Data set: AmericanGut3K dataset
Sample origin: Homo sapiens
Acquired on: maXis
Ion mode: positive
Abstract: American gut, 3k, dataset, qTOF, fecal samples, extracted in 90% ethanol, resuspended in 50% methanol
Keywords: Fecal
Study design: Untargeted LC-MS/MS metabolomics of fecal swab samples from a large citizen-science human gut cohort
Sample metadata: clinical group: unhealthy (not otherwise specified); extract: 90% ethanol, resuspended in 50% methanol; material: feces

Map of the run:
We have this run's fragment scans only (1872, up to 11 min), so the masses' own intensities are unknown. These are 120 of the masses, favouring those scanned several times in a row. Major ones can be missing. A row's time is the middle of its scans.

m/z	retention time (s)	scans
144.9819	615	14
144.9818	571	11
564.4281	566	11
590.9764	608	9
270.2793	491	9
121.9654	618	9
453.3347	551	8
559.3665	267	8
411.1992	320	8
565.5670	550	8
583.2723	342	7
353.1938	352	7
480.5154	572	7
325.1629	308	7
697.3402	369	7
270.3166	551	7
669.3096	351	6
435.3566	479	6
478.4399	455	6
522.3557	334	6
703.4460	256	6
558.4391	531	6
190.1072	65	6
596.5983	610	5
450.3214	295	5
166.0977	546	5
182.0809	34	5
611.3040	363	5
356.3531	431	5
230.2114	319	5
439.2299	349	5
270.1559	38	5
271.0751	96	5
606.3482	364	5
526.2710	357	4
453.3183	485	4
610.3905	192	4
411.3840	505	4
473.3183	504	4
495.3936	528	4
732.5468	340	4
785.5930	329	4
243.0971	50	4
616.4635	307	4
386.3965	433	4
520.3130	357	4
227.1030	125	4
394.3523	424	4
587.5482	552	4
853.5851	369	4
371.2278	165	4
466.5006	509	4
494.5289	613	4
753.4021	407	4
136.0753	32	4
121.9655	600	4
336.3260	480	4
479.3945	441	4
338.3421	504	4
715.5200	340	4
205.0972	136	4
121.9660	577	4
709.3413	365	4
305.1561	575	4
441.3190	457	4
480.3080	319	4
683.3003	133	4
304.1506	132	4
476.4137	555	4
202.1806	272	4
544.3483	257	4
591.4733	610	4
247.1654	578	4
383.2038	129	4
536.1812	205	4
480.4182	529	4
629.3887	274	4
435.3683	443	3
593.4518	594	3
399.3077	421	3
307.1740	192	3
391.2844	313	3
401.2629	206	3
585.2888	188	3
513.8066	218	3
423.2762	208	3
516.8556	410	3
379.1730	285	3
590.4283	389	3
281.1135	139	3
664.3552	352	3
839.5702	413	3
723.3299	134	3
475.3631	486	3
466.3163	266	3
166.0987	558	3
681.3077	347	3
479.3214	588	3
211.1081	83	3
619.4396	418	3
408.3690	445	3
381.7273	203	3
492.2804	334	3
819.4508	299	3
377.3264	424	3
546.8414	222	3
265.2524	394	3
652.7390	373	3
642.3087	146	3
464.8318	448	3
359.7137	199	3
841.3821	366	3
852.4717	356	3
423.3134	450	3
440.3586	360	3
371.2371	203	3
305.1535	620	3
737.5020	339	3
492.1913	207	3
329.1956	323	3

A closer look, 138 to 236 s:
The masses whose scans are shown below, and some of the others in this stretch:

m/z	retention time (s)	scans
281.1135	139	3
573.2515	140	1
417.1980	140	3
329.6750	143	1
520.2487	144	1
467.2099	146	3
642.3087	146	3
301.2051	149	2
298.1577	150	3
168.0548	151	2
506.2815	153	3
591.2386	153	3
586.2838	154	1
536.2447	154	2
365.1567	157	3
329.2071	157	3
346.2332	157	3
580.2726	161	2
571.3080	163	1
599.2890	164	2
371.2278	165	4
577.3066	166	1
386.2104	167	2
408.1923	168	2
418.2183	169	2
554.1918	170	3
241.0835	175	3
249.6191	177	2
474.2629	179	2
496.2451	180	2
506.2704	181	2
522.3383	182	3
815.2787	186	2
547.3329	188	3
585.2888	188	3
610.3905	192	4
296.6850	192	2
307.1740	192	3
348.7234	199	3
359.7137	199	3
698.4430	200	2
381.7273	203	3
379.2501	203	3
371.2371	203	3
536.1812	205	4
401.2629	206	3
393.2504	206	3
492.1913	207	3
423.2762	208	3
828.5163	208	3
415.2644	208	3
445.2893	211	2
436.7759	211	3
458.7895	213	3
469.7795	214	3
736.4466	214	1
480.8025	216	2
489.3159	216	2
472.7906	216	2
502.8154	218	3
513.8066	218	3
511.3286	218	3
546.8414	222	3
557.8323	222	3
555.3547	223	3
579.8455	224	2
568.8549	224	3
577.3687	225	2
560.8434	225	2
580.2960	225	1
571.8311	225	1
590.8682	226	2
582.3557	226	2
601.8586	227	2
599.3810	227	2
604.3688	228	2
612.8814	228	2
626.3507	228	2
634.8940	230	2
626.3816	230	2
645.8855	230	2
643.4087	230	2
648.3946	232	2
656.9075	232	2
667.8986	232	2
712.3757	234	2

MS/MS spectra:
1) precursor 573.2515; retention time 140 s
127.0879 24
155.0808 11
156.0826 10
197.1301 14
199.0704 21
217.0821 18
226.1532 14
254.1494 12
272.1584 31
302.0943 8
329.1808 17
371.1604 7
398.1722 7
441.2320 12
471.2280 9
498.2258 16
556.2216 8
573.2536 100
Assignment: Losses from the precursor: NH3 to 556.2216. No formula scored well. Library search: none.

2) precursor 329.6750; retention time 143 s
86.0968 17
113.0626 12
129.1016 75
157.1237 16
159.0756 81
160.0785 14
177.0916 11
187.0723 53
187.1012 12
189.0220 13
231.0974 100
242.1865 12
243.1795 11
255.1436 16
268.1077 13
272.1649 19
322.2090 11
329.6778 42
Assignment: Fragments with one fitting formula: 86.0968 C5H12N+. No formula scored well. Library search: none.

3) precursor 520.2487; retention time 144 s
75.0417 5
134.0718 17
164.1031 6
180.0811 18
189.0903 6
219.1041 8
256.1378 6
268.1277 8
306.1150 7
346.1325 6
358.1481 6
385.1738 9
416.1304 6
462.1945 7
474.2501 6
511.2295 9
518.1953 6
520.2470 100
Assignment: No formula scored well. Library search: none.

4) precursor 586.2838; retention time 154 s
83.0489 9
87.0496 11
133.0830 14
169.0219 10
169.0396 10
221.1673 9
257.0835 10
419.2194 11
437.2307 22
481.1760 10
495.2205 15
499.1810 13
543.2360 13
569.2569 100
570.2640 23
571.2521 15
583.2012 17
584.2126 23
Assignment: Losses from the precursor: NH3 to 569.2569, C3H9NO2 to 495.2205. No formula scored well. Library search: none.

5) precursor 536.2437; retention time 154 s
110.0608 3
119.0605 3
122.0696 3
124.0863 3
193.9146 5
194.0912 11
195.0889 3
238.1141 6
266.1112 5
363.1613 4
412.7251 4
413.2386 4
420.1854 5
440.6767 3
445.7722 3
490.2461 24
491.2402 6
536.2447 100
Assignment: Fragments with one fitting formula: 124.0863 C6H10N3+, 110.0608 C6H8NO+. No formula scored well. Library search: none.

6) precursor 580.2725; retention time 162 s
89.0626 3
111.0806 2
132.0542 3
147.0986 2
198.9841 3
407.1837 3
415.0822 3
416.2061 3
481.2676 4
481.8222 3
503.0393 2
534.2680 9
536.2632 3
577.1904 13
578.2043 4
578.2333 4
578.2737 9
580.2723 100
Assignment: Losses from the precursor: CH2O2 to 534.2680. Fragments with one fitting formula: 111.0806 C7H11O+. No formula scored well. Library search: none.

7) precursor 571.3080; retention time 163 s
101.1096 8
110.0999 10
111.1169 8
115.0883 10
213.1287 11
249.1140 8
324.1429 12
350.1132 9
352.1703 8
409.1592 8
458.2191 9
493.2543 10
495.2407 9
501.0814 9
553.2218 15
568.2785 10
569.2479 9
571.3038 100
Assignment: Best ion formula, uncertain: C25H43N6O9+. A better scan would help confirm this.
Annotated peaks: 111.1169 C8H15+; 249.1140 C15H13N4+; 324.1429 C16H22NO6+; 352.1703 C13H26N3O8+; 409.1592 C19H25N2O8+ (loss of C6H18N4O); 495.2407 C23H35N4O8+ (loss of C2H8N2O); 571.3038 precursor
Ranked candidates for C25H42N6O9 [M+H]+: CCC(C)C(NC(=O)C(N)CCC(=O)O)C(=O)NC(C(=O)N1CCCC1C(=O)NC(CC(N)=O)C(=O)O)C(C)C (0.05); CCC(C)C(NC(=O)C(N)CC(=O)O)C(=O)NC(C(=O)N1CCCC1C(=O)NC(CC(N)=O)C(=O)O)C(C)CC (in silico) (0.04); CC(C)CC(NC(=O)C(CCC(=O)O)NC(=O)C(N)C(C)C)C(=O)NC(CC(N)=O)C(=O)N1CCCC1C(=O)O (in silico) (0.03); other (0.88)

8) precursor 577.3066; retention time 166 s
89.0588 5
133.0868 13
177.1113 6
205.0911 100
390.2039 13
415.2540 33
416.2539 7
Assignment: Best ion formula, uncertain: C24H49O15+. A better scan would help confirm this. Much of the strong signal is not assigned to this ion.

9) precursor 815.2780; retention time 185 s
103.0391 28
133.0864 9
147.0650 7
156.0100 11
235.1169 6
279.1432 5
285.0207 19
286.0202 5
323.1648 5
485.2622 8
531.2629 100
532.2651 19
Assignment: Fragments with one fitting formula: 133.0864 C6H13O3+, 103.0391 C4H7O3+. No formula scored well. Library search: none.

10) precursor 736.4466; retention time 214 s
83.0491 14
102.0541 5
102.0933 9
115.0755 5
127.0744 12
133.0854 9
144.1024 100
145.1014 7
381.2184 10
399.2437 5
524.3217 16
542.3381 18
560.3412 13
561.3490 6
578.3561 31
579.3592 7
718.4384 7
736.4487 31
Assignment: Fragments with one fitting formula: 145.1014 C11H13+, 144.1024 C7H14NO2+. No formula scored well. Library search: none.

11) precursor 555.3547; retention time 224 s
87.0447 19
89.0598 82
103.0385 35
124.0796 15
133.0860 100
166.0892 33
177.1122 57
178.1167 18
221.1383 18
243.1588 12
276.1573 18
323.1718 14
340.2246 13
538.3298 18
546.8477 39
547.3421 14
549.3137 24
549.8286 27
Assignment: Best ion formula, uncertain: C30H51O9+. A better scan would help confirm this.
Annotated peaks: 87.0447 C4H7O2+; 89.0598 C4H9O2+; 103.0385 C4H7O3+; 133.0860 C6H13O3+; 177.1122 C8H17O4+; 221.1383 C10H21O5+; 243.1588 C13H23O4+; 340.2246 C19H32O5+•

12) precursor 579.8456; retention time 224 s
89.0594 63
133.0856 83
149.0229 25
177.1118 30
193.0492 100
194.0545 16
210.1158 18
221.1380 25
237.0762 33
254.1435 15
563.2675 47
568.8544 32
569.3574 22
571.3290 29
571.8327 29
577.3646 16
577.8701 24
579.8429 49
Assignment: Fragments with one fitting formula: 89.0594 C4H9O2+. No formula scored well. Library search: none.

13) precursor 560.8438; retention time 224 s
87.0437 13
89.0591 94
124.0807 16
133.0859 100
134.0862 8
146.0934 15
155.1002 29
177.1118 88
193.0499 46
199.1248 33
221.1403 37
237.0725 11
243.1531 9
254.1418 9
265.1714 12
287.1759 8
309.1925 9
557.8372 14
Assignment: Fragments with one fitting formula: 133.0859 C6H13O3+, 89.0591 C4H9O2+, 87.0437 C4H7O2+. No formula scored well. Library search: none.

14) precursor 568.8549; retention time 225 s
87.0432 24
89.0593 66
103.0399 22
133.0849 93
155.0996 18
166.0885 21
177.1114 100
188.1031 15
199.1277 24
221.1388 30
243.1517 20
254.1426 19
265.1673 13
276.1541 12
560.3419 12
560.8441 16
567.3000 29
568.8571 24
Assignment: Fragments with one fitting formula: 89.0593 C4H9O2+, 87.0432 C4H7O2+. No formula scored well. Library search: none.

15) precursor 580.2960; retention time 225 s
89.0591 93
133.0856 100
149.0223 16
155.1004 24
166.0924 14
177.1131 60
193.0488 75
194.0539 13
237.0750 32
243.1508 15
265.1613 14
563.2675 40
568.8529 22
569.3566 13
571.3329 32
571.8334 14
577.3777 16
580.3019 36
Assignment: Best ion formula, uncertain: C26H46NO13+.
Annotated peaks: 89.0591 C4H9O2+; 133.0856 C6H13O3+; 149.0223 C8H5O3+; 193.0488 C10H9O4+; 237.0750 C12H13O5+; 563.2675 C26H43O13+ (loss of NH3); 580.3019 precursor
Ranked candidates for C26H42O13 [M+NH4]+: O=C(O)c1ccccc1C(=O)OCCOCCOCCOCCOCCOCCOCCOCCOCCO (in silico) (0.17); other (0.83)

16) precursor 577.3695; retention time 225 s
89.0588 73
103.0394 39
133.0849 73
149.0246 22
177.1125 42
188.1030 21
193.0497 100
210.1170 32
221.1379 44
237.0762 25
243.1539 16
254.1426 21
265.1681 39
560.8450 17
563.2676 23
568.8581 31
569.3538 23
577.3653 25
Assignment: Fragments with one fitting formula: 103.0394 C4H7O3+, 89.0588 C4H9O2+. No formula scored well. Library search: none.

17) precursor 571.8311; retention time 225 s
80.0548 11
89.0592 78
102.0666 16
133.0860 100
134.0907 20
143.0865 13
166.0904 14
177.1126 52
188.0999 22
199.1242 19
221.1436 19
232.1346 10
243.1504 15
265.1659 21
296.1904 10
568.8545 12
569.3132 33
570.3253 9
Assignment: Fragments with one fitting formula: 133.0860 C6H13O3+, 89.0592 C4H9O2+. No formula scored well. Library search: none.

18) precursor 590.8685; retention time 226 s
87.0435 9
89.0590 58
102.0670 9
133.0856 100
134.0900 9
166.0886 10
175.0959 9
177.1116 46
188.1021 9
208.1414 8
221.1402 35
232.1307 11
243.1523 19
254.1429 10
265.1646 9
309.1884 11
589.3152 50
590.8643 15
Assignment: Fragments with one fitting formula: 89.0590 C4H9O2+, 87.0435 C4H7O2+. No formula scored well. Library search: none.

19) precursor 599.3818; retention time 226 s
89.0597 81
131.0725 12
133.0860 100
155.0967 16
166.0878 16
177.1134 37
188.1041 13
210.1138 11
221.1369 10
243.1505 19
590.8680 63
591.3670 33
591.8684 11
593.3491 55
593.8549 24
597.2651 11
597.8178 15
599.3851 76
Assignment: Fragments with one fitting formula: 133.0860 C6H13O3+, 89.0597 C4H9O2+. No formula scored well. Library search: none.

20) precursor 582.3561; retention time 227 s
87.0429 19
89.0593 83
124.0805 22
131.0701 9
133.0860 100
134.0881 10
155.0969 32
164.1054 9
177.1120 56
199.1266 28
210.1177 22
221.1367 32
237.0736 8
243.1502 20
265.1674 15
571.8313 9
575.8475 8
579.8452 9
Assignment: Fragments with one fitting formula: 133.0860 C6H13O3+, 89.0593 C4H9O2+, 87.0429 C4H7O2+. No formula scored well. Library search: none.

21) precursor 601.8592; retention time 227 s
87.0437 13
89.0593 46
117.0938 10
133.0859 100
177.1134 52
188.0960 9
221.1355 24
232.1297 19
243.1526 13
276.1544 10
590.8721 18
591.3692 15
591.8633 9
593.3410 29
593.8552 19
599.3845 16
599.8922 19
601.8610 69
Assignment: Fragments with one fitting formula: 133.0859 C6H13O3+, 89.0593 C4H9O2+, 87.0437 C4H7O2+. No formula scored well. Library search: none.

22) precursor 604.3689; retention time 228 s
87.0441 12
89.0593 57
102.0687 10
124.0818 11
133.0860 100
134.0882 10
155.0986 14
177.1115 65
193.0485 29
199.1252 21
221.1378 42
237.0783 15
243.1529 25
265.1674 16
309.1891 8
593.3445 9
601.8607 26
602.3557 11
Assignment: Best ion formula, uncertain: C30H54NO11+. A better scan would help confirm this.
Annotated peaks: 87.0441 C4H7O2+; 89.0593 C4H9O2+; 133.0860 C6H13O3+; 177.1115 C8H17O4+; 193.0485 C10H9O4+; 221.1378 C10H21O5+; 237.0783 C15H11NO2+•; 265.1674 C15H23NO3+•; 309.1891 C14H29O7+

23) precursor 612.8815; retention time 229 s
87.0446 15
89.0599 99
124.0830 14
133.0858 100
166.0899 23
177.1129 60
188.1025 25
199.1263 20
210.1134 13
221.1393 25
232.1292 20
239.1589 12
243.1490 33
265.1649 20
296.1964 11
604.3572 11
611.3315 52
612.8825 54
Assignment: Fragments with one fitting formula: 89.0599 C4H9O2+, 87.0446 C4H7O2+. No formula scored well. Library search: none.

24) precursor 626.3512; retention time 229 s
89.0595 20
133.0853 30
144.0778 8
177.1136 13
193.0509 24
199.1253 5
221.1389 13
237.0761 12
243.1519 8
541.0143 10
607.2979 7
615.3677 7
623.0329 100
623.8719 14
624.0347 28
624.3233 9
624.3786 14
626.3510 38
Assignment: Best ion formula, uncertain: C30H53NNaO11+. This ion alone may not settle the call.

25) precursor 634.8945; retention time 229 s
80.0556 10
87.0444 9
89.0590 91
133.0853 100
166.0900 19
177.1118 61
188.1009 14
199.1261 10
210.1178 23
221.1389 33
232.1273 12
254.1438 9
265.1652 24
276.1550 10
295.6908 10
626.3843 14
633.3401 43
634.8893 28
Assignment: Fragments with one fitting formula: 89.0590 C4H9O2+, 87.0444 C4H7O2+. No formula scored well. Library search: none.

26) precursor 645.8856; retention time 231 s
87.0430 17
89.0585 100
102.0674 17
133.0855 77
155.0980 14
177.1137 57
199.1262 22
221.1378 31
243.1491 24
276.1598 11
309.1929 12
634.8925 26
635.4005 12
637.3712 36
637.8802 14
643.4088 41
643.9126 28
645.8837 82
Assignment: Fragments with one fitting formula: 89.0585 C4H9O2+, 87.0430 C4H7O2+. No formula scored well. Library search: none.

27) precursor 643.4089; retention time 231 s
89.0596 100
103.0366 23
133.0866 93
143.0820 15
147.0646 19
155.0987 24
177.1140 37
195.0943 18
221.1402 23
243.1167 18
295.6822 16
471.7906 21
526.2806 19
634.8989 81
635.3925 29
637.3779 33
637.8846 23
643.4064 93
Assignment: Fragments with one fitting formula: 133.0866 C6H13O3+, 89.0596 C4H9O2+. No formula scored well. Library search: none.

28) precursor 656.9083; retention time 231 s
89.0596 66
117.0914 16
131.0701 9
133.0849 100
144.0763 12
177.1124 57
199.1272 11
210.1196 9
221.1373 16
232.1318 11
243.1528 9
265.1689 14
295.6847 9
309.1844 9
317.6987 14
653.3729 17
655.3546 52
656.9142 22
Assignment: Fragments with one fitting formula: 117.0914 C6H13O2+, 89.0596 C4H9O2+. No formula scored well. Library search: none.

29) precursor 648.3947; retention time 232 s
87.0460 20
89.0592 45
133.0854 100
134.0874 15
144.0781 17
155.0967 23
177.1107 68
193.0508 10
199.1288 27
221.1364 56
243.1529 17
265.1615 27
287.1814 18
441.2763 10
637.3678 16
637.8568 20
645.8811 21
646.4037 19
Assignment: Best ion formula, uncertain: C32H58NO12+. A better scan would help confirm this.

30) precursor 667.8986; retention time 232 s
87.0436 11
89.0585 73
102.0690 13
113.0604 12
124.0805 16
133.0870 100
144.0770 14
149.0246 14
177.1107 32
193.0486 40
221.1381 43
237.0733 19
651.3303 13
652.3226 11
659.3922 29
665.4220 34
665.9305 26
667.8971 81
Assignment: Fragments with one fitting formula: 113.0604 C6H9O2+, 89.0585 C4H9O2+, 87.0436 C4H7O2+. No formula scored well. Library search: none.

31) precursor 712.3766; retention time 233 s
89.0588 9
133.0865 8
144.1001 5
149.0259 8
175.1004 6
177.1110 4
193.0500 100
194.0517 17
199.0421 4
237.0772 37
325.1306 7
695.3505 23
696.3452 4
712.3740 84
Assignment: Best ion formula, uncertain: C32H58NO16+.
Annotated peaks: 89.0588 C4H9O2+; 133.0865 C6H13O3+; 177.1110 C8H17O4+; 193.0500 C10H9O4+; 237.0772 C15H11NO2+•; 695.3505 C32H55O16+ (loss of NH3); 696.3452 C31H54NO16+ (loss of CH4); 712.3740 precursor

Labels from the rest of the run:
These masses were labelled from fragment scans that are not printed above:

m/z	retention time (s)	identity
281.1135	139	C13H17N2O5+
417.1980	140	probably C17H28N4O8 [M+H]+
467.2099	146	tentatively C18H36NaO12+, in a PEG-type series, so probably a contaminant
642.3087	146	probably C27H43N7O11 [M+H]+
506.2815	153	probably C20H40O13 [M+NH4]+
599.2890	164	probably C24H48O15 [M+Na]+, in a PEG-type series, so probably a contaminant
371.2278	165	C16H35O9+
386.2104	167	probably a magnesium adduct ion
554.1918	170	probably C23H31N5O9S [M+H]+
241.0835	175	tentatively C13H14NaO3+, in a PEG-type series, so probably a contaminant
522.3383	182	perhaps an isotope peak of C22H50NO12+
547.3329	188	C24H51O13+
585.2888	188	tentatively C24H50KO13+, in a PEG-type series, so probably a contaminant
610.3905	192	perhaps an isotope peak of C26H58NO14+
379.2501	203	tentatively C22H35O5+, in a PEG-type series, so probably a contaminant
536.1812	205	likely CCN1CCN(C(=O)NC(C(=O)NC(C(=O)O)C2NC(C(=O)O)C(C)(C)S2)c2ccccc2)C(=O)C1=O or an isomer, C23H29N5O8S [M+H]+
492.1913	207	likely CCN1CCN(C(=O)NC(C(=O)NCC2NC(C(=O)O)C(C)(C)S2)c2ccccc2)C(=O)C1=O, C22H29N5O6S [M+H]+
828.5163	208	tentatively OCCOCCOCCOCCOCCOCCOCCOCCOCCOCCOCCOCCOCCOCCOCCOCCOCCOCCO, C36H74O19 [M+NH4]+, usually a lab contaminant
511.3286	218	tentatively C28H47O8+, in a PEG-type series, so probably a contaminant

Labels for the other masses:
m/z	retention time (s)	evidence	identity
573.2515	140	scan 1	unknown
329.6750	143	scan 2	unknown
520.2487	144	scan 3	unknown
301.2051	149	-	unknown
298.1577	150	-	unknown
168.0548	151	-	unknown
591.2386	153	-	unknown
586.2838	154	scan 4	unknown
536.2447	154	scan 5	unknown
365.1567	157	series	likely an ethoxylated polymer, one of a series 44.026 Da apart in neutral mass
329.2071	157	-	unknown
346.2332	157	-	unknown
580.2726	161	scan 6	unknown
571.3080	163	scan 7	tentatively C25H43N6O9+
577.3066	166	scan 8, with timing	probably [M+H]+ of the molecule that gives 599.2890 (C24H48O15), in a PEG-type series, so probably a contaminant
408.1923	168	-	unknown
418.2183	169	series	likely an ethoxylated polymer, one of a series 44.026 Da apart in neutral mass
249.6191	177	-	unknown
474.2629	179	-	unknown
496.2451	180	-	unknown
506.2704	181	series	likely an ethoxylated polymer, one of a series 44.026 Da apart in neutral mass
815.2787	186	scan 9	unknown
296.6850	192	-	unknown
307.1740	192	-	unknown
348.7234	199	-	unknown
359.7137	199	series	likely an ethoxylated polymer, one of a series 44.026 Da apart in neutral mass
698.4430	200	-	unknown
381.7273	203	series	likely an ethoxylated polymer, one of a series 44.026 Da apart in neutral mass
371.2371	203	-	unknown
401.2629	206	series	likely an ethoxylated polymer, one of a series 44.026 Da apart in neutral mass
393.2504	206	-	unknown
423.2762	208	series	likely an ethoxylated polymer, one of a series 44.026 Da apart in neutral mass
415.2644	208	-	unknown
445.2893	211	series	likely an ethoxylated polymer, one of a series 44.026 Da apart in neutral mass
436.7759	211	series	likely an ethoxylated polymer, one of a series 44.026 Da apart in neutral mass
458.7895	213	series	likely an ethoxylated polymer, one of a series 44.026 Da apart in neutral mass
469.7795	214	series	likely an ethoxylated polymer, one of a series 44.026 Da apart in neutral mass
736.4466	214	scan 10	unknown
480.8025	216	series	likely an ethoxylated polymer, one of a series 44.026 Da apart in neutral mass
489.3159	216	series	likely an ethoxylated polymer, one of a series 44.026 Da apart in neutral mass
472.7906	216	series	likely an ethoxylated polymer, one of a series 44.026 Da apart in neutral mass
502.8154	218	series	likely an ethoxylated polymer, one of a series 44.026 Da apart in neutral mass
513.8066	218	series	likely an ethoxylated polymer, one of a series 44.026 Da apart in neutral mass
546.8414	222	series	likely an ethoxylated polymer, one of a series 44.026 Da apart in neutral mass
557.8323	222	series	likely an ethoxylated polymer, one of a series 44.026 Da apart in neutral mass
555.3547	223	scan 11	tentatively C30H51O9+, in a PEG-type series, so probably a contaminant
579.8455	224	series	likely an ethoxylated polymer, one of a series 44.026 Da apart in neutral mass
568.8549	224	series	likely an ethoxylated polymer, one of a series 44.026 Da apart in neutral mass
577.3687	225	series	likely an ethoxylated polymer, one of a series 44.026 Da apart in neutral mass
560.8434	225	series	likely an ethoxylated polymer, one of a series 44.026 Da apart in neutral mass
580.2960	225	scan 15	tentatively C26H46NO13+
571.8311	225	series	likely an ethoxylated polymer, one of a series 44.026 Da apart in neutral mass
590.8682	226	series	likely an ethoxylated polymer, one of a series 44.026 Da apart in neutral mass
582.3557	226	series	likely an ethoxylated polymer, one of a series 44.026 Da apart in neutral mass
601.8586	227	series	likely an ethoxylated polymer, one of a series 44.026 Da apart in neutral mass
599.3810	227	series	likely an ethoxylated polymer, one of a series 44.026 Da apart in neutral mass
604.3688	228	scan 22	tentatively C30H54NO11+, in a PEG-type series, so probably a contaminant
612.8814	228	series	likely an ethoxylated polymer, one of a series 44.026 Da apart in neutral mass
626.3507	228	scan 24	tentatively C30H53NNaO11+
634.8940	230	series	likely an ethoxylated polymer, one of a series 44.026 Da apart in neutral mass
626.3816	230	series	likely an ethoxylated polymer, one of a series 44.026 Da apart in neutral mass
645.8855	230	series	likely an ethoxylated polymer, one of a series 44.026 Da apart in neutral mass
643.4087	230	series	likely an ethoxylated polymer, one of a series 44.026 Da apart in neutral mass
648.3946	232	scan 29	tentatively C32H58NO12+, in a PEG-type series, so probably a contaminant
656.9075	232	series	likely an ethoxylated polymer, one of a series 44.026 Da apart in neutral mass
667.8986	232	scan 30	unknown
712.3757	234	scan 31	tentatively C32H58NO16+

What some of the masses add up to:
- At 164 s, 2 masses probably come from one molecule, C24H48O15, in a PEG-type series, so probably a contaminant: 599.2890 [M+Na]+ and 577.3066 [M+H]+.